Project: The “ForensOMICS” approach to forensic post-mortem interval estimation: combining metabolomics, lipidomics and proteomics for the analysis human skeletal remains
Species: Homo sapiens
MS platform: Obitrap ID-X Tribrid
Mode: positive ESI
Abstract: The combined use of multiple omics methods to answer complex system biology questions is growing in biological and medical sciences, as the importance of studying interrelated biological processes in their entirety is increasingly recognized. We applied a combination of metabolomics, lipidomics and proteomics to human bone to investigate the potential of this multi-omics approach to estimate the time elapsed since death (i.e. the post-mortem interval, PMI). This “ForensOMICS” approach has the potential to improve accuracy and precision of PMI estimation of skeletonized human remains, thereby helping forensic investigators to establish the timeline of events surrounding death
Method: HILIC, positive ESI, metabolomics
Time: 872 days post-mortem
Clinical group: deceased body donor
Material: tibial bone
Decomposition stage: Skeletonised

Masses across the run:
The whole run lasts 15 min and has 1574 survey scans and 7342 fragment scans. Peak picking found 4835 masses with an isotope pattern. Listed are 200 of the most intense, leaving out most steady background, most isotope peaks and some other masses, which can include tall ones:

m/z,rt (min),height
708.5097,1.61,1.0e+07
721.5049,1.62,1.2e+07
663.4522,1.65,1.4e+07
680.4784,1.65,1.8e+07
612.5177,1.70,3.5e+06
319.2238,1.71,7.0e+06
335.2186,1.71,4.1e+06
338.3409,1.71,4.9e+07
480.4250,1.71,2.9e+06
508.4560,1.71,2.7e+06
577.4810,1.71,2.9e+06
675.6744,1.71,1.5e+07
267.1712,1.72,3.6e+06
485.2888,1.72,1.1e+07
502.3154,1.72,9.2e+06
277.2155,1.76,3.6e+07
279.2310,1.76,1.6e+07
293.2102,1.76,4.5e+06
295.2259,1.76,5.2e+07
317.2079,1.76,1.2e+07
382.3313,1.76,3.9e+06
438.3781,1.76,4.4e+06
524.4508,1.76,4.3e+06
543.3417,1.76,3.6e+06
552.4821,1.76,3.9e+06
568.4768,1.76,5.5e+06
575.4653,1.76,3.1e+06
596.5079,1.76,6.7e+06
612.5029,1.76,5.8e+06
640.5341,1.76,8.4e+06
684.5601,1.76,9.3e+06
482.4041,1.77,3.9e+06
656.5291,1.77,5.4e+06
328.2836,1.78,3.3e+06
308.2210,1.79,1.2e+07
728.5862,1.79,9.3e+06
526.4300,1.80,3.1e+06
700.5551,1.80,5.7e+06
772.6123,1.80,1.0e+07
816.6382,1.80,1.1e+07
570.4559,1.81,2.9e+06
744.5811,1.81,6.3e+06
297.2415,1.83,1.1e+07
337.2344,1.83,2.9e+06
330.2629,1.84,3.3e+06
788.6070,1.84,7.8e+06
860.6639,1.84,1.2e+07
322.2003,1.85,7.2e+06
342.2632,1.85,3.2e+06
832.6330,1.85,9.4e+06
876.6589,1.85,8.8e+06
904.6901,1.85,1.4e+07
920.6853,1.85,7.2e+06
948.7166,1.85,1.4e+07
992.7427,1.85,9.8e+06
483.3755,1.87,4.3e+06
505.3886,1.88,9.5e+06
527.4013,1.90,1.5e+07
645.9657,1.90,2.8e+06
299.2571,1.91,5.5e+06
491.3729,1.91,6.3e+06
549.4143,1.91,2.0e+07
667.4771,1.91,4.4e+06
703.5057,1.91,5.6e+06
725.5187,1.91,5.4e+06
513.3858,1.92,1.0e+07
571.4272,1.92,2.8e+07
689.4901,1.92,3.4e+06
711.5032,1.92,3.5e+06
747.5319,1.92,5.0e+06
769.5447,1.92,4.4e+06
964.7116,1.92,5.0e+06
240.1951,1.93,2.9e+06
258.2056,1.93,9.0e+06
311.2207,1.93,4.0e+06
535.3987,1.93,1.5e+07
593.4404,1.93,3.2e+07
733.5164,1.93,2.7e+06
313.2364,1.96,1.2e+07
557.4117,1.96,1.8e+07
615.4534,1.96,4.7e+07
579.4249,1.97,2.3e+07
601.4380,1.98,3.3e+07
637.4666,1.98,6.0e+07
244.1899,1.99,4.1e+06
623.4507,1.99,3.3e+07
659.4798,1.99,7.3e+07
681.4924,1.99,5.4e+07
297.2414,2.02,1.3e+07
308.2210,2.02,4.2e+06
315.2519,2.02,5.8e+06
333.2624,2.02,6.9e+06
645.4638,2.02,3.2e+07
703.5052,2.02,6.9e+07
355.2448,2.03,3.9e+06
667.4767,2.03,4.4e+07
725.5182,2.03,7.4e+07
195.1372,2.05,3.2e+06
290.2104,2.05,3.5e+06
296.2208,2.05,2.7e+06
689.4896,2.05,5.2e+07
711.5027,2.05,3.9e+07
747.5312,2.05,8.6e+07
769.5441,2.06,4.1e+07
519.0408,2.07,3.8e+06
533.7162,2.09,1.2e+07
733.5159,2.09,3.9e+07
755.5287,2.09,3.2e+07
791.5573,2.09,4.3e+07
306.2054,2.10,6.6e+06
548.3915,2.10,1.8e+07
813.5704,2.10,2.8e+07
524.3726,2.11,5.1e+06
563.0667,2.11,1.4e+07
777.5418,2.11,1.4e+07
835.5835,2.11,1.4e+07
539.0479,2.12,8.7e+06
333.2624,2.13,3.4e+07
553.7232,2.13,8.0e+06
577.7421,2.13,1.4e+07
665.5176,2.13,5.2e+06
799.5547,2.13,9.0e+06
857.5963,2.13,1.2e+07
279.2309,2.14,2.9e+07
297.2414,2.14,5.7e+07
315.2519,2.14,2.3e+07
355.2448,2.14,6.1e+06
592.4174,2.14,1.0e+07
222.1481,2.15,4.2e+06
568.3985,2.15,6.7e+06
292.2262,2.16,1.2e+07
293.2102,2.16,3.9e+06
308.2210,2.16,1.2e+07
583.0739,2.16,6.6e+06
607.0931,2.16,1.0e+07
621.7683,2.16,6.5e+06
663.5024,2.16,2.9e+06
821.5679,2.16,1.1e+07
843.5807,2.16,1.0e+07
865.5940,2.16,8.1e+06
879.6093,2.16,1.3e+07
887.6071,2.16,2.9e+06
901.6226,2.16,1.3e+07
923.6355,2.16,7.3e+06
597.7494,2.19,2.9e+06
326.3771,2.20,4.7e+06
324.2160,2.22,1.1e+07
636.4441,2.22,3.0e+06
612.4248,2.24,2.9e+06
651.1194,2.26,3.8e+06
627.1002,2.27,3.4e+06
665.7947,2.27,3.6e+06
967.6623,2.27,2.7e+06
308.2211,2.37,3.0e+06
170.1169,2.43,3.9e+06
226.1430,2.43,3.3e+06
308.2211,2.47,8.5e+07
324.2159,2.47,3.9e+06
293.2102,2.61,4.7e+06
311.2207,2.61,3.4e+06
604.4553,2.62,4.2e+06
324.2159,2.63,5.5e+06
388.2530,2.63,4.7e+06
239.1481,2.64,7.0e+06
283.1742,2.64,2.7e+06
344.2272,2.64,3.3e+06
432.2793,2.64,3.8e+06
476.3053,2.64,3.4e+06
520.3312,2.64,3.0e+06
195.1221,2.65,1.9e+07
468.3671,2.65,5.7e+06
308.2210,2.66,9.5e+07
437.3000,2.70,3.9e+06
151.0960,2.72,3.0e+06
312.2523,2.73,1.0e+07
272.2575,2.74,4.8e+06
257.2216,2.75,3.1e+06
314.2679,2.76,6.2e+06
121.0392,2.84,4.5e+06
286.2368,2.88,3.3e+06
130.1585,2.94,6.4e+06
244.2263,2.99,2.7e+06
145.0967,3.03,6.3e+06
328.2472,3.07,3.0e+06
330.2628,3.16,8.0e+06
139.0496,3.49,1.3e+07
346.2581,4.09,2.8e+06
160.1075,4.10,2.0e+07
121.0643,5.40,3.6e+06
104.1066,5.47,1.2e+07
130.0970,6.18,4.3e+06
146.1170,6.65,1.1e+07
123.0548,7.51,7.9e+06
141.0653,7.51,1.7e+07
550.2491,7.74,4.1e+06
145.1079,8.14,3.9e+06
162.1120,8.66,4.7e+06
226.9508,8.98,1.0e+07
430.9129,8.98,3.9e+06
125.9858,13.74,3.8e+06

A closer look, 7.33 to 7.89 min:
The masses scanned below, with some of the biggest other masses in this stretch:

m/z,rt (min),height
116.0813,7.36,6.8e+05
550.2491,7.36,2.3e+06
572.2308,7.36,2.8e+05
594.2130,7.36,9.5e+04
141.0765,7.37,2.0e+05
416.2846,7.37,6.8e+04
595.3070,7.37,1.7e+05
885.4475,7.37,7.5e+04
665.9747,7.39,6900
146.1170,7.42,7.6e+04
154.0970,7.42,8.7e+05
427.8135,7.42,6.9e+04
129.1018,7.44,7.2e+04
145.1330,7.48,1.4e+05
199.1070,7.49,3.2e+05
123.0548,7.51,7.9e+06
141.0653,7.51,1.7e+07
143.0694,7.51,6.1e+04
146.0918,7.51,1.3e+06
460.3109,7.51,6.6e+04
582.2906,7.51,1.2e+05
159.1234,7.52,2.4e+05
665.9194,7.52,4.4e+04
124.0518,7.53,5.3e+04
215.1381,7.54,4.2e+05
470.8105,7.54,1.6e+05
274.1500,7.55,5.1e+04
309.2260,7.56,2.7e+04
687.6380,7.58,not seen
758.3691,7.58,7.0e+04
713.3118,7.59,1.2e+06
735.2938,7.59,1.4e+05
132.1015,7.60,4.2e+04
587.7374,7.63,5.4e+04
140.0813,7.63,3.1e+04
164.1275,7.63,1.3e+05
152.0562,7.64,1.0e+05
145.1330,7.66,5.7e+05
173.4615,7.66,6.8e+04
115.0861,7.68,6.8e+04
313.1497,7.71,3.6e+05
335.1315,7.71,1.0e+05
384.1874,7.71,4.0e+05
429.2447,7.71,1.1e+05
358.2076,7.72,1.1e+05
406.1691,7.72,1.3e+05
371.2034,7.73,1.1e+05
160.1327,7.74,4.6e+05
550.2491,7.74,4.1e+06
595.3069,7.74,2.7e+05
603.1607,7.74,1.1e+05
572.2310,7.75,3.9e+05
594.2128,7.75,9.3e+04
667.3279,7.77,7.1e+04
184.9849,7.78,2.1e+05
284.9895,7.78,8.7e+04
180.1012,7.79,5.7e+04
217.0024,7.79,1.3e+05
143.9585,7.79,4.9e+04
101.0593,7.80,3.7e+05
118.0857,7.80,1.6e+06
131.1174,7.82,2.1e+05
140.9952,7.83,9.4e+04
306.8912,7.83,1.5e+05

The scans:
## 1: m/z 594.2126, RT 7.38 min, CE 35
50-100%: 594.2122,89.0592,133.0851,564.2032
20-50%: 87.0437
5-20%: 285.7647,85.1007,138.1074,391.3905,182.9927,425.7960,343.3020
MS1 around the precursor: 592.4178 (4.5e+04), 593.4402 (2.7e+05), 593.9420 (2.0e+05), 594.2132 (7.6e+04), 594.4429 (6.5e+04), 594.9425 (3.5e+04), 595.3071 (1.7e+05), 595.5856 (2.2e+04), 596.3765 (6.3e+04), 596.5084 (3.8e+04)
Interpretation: Not annotated. The spectrum may be mixed.

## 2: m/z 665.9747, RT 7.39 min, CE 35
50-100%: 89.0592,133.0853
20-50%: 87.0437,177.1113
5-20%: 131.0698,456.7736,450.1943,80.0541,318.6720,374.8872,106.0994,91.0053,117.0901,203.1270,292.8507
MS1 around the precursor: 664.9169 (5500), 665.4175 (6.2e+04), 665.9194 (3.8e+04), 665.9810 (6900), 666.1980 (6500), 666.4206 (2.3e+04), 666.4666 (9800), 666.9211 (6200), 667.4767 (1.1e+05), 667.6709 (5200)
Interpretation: Unassigned. The spectrum may be mixed.

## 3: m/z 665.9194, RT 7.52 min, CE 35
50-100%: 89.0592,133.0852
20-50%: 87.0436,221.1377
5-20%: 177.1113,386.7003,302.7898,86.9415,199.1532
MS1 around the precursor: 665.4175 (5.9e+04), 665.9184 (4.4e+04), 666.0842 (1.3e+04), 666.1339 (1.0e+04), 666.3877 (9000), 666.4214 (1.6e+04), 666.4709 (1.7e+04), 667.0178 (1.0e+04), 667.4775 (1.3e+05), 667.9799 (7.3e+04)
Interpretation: Unassigned. The spectrum may be mixed.

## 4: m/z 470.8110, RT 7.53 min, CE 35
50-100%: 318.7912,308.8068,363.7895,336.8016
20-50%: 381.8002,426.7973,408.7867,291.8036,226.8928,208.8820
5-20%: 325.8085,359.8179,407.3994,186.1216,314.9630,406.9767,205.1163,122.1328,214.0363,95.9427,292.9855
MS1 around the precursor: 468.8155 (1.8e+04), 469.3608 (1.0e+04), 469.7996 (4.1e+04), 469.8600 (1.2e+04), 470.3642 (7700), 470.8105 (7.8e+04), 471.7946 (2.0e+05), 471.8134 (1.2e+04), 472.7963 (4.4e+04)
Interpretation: Likely inorganic or metal-containing ion. Confidence 0.80.

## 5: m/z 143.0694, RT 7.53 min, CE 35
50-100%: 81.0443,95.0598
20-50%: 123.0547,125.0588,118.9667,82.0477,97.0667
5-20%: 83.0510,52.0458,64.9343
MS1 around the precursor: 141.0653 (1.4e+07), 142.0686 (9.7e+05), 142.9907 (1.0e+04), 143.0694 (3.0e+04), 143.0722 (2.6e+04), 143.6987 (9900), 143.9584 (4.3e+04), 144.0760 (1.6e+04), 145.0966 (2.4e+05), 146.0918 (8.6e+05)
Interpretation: Not annotated. The spectrum may be mixed.

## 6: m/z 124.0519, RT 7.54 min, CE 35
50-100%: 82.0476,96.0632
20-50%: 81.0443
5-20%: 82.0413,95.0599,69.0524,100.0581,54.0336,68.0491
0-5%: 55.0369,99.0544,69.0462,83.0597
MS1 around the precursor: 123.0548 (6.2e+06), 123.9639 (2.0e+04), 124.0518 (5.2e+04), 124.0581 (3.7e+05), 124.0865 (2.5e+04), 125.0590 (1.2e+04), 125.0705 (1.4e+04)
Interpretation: Unknown. The spectrum may be mixed.

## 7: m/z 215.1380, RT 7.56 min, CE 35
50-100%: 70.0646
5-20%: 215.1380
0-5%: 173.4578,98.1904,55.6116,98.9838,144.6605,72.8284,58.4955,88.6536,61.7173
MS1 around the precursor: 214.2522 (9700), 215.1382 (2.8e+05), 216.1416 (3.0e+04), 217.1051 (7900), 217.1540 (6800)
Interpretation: Ion formula probably C10H19N2O3+. Confidence 0.82. Likely class: Carboxylic acids and derivatives.
Assigned peaks:
- m/z 215.1380 precursor
- m/z 70.0646 C4H8N+

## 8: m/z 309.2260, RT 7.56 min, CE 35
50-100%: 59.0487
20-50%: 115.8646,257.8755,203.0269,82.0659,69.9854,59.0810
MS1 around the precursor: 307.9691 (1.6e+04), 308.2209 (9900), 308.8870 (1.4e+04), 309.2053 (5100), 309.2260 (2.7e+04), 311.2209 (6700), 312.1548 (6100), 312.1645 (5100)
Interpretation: Tentatively PPG (5), CC(O)COC(C)COC(C)COC(C)COC(C)CO (C15H32O6, [M+H]+). Much of the strong signal is not assigned to this ion.

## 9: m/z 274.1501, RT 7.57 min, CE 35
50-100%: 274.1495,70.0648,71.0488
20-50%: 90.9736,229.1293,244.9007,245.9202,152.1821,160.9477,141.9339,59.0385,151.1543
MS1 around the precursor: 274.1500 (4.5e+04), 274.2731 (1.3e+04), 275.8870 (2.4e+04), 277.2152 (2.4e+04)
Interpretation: Ion formula C10H20N5O4+; adduct and structure open. This scan alone may not settle the call.

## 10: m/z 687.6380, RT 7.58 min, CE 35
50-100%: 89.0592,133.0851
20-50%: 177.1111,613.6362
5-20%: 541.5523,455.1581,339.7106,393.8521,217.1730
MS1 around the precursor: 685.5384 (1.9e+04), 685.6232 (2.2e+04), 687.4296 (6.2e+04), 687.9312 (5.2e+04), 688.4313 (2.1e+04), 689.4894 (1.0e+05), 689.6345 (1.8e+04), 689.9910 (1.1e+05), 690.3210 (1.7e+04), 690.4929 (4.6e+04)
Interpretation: Precursor loses C2H2O3 to 613.6362.

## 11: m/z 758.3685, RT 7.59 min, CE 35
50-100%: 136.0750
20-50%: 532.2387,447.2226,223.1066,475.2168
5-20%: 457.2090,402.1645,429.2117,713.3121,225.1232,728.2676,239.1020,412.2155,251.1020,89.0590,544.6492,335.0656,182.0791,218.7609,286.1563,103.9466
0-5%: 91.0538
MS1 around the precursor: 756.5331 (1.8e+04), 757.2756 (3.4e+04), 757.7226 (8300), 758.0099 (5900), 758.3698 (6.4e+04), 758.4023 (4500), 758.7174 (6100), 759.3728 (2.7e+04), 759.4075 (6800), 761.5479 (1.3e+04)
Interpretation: Not annotated.

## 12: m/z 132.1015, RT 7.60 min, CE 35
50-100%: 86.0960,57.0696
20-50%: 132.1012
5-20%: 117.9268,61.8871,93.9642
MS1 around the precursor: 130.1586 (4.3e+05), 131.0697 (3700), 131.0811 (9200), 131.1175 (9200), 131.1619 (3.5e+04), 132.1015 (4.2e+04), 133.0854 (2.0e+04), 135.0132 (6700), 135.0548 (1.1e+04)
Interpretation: C6H14NO2+; most likely C6H13NO2 as [M+H]+. No structure assigned. Confidence 0.89. Likely class: Carboxylic acids and derivatives.
Ranked candidates for C6H13NO2 [M+H]+:
- 2-(butylamino)acetic acid, CCCCNCC(=O)O: 40%
- butylaminomethyl formate, CCCCNCOC=O: 3%
- other: 57%
Assigned peaks:
- m/z 132.1012 precursor
- m/z 86.0960 C5H12N+ loss of CH2O2
- m/z 57.0696 C4H9+ loss of C2H5NO2

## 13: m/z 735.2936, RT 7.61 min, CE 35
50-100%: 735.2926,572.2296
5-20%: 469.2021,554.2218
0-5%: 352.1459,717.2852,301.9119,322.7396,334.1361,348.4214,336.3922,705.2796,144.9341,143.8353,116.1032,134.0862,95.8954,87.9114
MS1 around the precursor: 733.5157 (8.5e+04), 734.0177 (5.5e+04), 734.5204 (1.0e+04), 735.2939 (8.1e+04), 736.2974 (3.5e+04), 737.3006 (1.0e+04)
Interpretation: Ion formula probably C34H44N6NaO11+. Confidence 0.66.
Assigned peaks:
- m/z 735.2926 precursor
- m/z 705.2796 C33H42N6NaO10+ loss of CH2O
- m/z 572.2296 C25H35N5NaO9+
- m/z 352.1459 C14H23N3NaO6+
- m/z 334.1361 C14H21N3NaO5+

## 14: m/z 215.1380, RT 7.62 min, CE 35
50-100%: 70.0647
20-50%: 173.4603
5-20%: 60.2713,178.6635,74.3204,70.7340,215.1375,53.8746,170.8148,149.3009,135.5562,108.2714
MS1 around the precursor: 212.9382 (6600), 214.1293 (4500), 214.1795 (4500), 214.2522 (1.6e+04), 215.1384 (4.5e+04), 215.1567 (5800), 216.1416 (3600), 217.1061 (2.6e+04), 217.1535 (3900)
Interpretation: Ion formula C10H19N2O3+; adduct and structure open. This scan alone may not settle the call. Confidence 0.93.
Assigned peaks:
- m/z 215.1375 precursor
- m/z 70.0647 C4H8N+

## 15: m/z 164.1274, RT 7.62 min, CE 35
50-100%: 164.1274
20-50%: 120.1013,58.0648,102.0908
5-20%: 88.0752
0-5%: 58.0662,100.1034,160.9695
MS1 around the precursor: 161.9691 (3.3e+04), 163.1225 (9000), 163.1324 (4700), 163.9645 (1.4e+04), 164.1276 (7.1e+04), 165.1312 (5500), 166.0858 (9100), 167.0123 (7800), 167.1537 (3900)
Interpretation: [M]+ of C7H18NO3, probably tris(2-hydroxyethyl)-methylazanium, C[N+](CCO)(CCO)CCO. Confidence 0.74. Likely class: Organonitrogen compounds.
Ranked candidates for C7H18NO3 [M]+:
- tris(2-hydroxyethyl)-methylazanium, C[N+](CCO)(CCO)CCO: 74%
- other: 26%
Assigned peaks:
- m/z 164.1274 precursor
- m/z 120.1013 C5H14NO2+ loss of C2H4O
- m/z 102.0908 C5H12NO+ loss of C2H6O2
- m/z 88.0752 C4H10NO+ loss of C3H8O2
- m/z 58.0648 C3H8N+

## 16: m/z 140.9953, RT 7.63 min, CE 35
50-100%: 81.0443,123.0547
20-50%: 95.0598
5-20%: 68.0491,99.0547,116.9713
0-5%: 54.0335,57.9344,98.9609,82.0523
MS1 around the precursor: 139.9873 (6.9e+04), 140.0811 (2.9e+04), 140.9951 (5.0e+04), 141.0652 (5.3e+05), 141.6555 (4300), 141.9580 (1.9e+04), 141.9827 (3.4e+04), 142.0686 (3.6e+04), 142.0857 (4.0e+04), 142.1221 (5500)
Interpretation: Likely inorganic or metal-containing ion. This scan alone may not settle the call. Confidence 0.78. The spectrum may be mixed.

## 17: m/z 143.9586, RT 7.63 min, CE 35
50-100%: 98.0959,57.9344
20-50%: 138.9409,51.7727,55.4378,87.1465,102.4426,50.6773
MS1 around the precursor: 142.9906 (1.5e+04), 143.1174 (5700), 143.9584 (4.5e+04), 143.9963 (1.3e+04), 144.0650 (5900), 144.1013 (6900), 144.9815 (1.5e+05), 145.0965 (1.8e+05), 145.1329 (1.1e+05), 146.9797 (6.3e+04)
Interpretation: Likely inorganic or metal-containing ion. This scan alone may not settle the call. Confidence 0.78.

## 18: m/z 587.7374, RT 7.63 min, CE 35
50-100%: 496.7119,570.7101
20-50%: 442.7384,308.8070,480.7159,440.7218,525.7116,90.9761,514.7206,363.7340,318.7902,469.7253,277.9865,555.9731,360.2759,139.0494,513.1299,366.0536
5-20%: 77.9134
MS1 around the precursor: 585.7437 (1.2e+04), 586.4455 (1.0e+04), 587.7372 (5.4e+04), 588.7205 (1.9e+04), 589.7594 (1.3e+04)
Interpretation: Likely inorganic or metal-containing ion. Confidence 0.80.

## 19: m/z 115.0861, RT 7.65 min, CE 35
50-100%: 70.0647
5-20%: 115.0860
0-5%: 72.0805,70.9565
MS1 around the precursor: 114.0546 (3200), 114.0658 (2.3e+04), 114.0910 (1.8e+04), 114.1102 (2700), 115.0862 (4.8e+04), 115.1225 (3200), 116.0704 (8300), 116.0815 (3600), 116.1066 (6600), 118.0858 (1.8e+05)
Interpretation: C5H11N2O+; most likely C5H10N2O as [M+H]+. No structure assigned. Confidence 0.78. Likely class: Carboxylic acids and derivatives.
Ranked candidates for C5H10N2O [M+H]+:
- prolinamide, NC(=O)C1CCCN1: 28%
- other: 72%
Assigned peaks:
- m/z 115.0860 precursor
- m/z 70.0647 C4H8N+ loss of CH3NO

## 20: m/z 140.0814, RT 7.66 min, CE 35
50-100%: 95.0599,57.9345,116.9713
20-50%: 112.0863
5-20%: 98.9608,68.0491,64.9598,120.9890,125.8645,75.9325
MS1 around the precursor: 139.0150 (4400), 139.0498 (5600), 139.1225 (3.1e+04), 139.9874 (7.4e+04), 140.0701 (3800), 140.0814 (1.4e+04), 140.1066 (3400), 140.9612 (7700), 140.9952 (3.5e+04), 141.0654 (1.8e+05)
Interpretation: Ion formula probably C6H10N3O+. This scan alone may not settle the call. Much of the strong signal is not assigned to this ion. The spectrum may be mixed.

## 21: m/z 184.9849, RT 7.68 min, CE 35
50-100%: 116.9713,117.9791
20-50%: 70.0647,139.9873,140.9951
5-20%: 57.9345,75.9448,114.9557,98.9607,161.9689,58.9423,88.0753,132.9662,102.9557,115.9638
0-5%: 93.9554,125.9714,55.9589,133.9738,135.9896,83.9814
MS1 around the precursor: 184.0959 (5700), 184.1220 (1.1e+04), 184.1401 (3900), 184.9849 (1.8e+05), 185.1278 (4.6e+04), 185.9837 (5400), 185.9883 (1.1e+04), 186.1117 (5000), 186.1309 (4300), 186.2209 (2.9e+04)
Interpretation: Likely inorganic or metal-containing ion. Confidence 0.80.

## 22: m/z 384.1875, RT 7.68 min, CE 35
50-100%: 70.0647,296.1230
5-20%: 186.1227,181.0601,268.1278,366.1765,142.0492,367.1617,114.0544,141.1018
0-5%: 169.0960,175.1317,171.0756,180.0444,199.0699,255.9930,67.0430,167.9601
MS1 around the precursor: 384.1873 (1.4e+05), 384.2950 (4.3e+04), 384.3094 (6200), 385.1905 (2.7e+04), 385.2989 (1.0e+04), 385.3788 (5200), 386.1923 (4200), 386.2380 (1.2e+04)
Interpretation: C16H26N5O6+; most likely C16H25N5O6 as [M+H]+. No structure assigned. Confidence 0.82.
Ranked candidates for C16H25N5O6 [M+H]+:
- CC(NC(=O)C1CCCN1C(=O)CNC(=O)C1CC(O)CN1C=O)C(N)=O (in silico): 19%
- other: 81%
Assigned peaks:
- m/z 366.1765 C16H24N5O5+ loss of H2O
- m/z 296.1230 C13H18N3O5+ loss of C3H8N2O
- m/z 268.1278 C12H18N3O4+
- m/z 186.1227 C8H16N3O2+
- m/z 181.0601 C8H9N2O3+
- m/z 175.1317 C9H19O3+
- m/z 171.0756 C7H11N2O3+
- m/z 169.0960 C8H13N2O2+
- m/z 142.0492 C6H8NO3+
- m/z 141.1018 C7H13N2O+
- m/z 114.0544 C5H8NO2+
- m/z 70.0647 C4H8N+

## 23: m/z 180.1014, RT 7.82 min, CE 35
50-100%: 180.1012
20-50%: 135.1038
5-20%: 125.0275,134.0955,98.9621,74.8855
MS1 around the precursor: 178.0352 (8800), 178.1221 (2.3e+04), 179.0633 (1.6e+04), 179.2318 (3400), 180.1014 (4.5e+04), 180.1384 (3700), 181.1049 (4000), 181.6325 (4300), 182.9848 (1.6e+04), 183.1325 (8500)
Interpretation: C10H14NO2+; most likely C10H13NO2 as [M+H]+. No structure assigned. Confidence 0.71. Likely class: Pyridines and derivatives.
Ranked candidates for C10H13NO2 [M+H]+:
- CCc1cnc(C)c(CC(=O)O)c1 (in silico): 7%
- CC(N)(Cc1ccccc1)C(=O)O: 5%
- other: 88%
Assigned peaks:
- m/z 180.1012 precursor
- m/z 135.1038 C9H13N+•
- m/z 134.0955 C9H12N+ loss of CH2O2

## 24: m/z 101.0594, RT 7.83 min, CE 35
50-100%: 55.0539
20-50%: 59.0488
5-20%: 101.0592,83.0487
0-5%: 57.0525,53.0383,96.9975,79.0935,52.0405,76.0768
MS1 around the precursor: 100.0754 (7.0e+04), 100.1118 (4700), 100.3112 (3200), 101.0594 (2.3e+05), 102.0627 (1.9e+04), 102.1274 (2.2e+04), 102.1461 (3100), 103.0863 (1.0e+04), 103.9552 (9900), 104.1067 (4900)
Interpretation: Ion formula C5H9O2+; adduct and structure open. Confidence 1.00.
Assigned peaks:
- m/z 101.0592 precursor
- m/z 83.0487 C5H7O+ loss of H2O
- m/z 59.0488 C3H7O+ loss of C2H2O
- m/z 55.0539 C4H7+ loss of CH2O2

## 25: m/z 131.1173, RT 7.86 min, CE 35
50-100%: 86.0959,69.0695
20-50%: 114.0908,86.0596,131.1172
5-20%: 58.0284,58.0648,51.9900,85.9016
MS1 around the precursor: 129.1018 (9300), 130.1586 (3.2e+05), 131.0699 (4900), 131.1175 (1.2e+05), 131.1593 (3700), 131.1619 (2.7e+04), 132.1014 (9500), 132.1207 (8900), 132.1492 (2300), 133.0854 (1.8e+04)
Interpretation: C6H15N2O+; most likely C6H14N2O as [M+H]+. No structure assigned. Confidence 0.90. Likely class: Carboxylic acids and derivatives.
Ranked candidates for C6H14N2O [M+H]+:
- N-(5-aminopentyl)formamide, NCCCCCNC=O: 34%
- other: 66%
Assigned peaks:
- m/z 131.1172 precursor
- m/z 114.0908 C6H12NO+ loss of NH3
- m/z 86.0959 C5H12N+ loss of CH3NO
- m/z 86.0596 C4H8NO+ loss of C2H7N
- m/z 69.0695 C5H9+ loss of CH6N2O
- m/z 58.0648 C3H8N+ loss of C3H7NO
- m/z 58.0284 C2H4NO+ loss of C4H11N

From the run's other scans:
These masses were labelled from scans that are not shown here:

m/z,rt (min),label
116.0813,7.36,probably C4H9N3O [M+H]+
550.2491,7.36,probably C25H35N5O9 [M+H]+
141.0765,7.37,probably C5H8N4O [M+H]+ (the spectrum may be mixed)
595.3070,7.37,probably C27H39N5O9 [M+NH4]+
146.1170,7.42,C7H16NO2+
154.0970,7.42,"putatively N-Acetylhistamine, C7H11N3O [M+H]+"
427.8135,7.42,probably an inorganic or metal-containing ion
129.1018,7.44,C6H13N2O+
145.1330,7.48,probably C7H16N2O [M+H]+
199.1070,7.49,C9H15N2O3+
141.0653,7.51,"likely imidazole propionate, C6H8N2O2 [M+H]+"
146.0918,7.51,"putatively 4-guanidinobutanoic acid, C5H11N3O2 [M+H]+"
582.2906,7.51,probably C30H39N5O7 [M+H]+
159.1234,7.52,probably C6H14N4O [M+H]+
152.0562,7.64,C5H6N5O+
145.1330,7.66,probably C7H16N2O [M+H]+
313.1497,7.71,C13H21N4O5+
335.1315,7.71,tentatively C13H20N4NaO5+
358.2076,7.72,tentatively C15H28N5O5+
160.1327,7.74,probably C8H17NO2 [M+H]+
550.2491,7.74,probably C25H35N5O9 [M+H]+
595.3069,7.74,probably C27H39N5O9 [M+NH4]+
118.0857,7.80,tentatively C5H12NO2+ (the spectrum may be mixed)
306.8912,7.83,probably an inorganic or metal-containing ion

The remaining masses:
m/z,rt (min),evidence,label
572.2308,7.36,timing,probably [M+Na]+ of the molecule that gives 550.2491 (C25H35N5O9)
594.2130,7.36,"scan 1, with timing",probably [M+2Na-H]+ of the molecule that gives 550.2491 (C25H35N5O9)
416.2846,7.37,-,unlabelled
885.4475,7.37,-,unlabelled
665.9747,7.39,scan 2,unlabelled
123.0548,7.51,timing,probably [M+H-H2O]+ of the molecule that gives 141.0653 (likely imidazole propionate)
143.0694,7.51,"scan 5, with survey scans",probably an isotope peak of 141.0653
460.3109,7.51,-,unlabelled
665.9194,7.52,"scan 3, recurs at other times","unlabelled (perhaps background, or a peak's tail)"
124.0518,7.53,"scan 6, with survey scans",probably an isotope peak of 123.0548
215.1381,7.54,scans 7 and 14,tentatively C10H19N2O3+
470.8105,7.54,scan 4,probably an inorganic or metal-containing ion
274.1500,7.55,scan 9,probably C10H20N5O4+
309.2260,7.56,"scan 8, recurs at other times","tentatively PPG (5), C15H32O6 [M+H]+ (the spectrum may be mixed), usually a lab contaminant (perhaps background, or a peak's tail)"
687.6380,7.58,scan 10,unlabelled
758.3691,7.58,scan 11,unlabelled
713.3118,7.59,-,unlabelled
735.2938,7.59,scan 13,tentatively C34H44N6NaO11+
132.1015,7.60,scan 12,probably C6H13NO2 [M+H]+
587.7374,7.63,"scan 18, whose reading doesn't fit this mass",unlabelled
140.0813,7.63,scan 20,tentatively C6H10N3O+ (the spectrum may be mixed)
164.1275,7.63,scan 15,"likely tris(2-hydroxyethyl)-methylazanium, C7H18NO3 [M]+, usually a lab contaminant"
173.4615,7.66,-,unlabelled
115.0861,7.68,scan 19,probably C5H10N2O [M+H]+
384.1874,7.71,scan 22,probably C16H25N5O6 [M+H]+
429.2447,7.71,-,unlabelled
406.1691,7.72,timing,probably [M+Na]+ of the molecule that gives 384.1874 (C16H25N5O6)
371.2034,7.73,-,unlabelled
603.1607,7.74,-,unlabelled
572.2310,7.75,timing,probably [M+Na]+ of the molecule that gives 550.2491 (C25H35N5O9)
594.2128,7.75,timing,probably [M+2Na-H]+ of the molecule that gives 550.2491 (C25H35N5O9)
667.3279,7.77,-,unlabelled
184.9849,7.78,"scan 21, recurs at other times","probably an inorganic or metal-containing ion (perhaps background, or a peak's tail)"
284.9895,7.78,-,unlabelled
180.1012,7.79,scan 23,probably C10H13NO2 [M+H]+
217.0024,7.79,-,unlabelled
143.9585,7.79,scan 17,probably an inorganic or metal-containing ion
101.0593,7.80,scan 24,C5H9O2+
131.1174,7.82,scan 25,probably C6H14N2O [M+H]+
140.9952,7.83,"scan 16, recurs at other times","probably an inorganic or metal-containing ion (perhaps background, or a peak's tail)"

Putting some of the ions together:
- At 7.36 min, 3 masses probably come from one molecule, C25H35N5O9: 550.2491 [M+H]+, 572.2308 [M+Na]+ and 594.2130 [M+2Na-H]+.
- At 7.51 min, 2 masses probably come from one molecule, likely imidazole propionate (C6H8N2O2): 141.0653 [M+H]+ and 123.0548 [M+H-H2O]+.
- At 7.71 min, 2 masses probably come from one molecule, C16H25N5O6: 384.1874 [M+H]+ and 406.1691 [M+Na]+.
- At 7.74 min, 3 masses probably come from one molecule, C25H35N5O9: 550.2491 [M+H]+, 572.2310 [M+Na]+ and 594.2128 [M+2Na-H]+.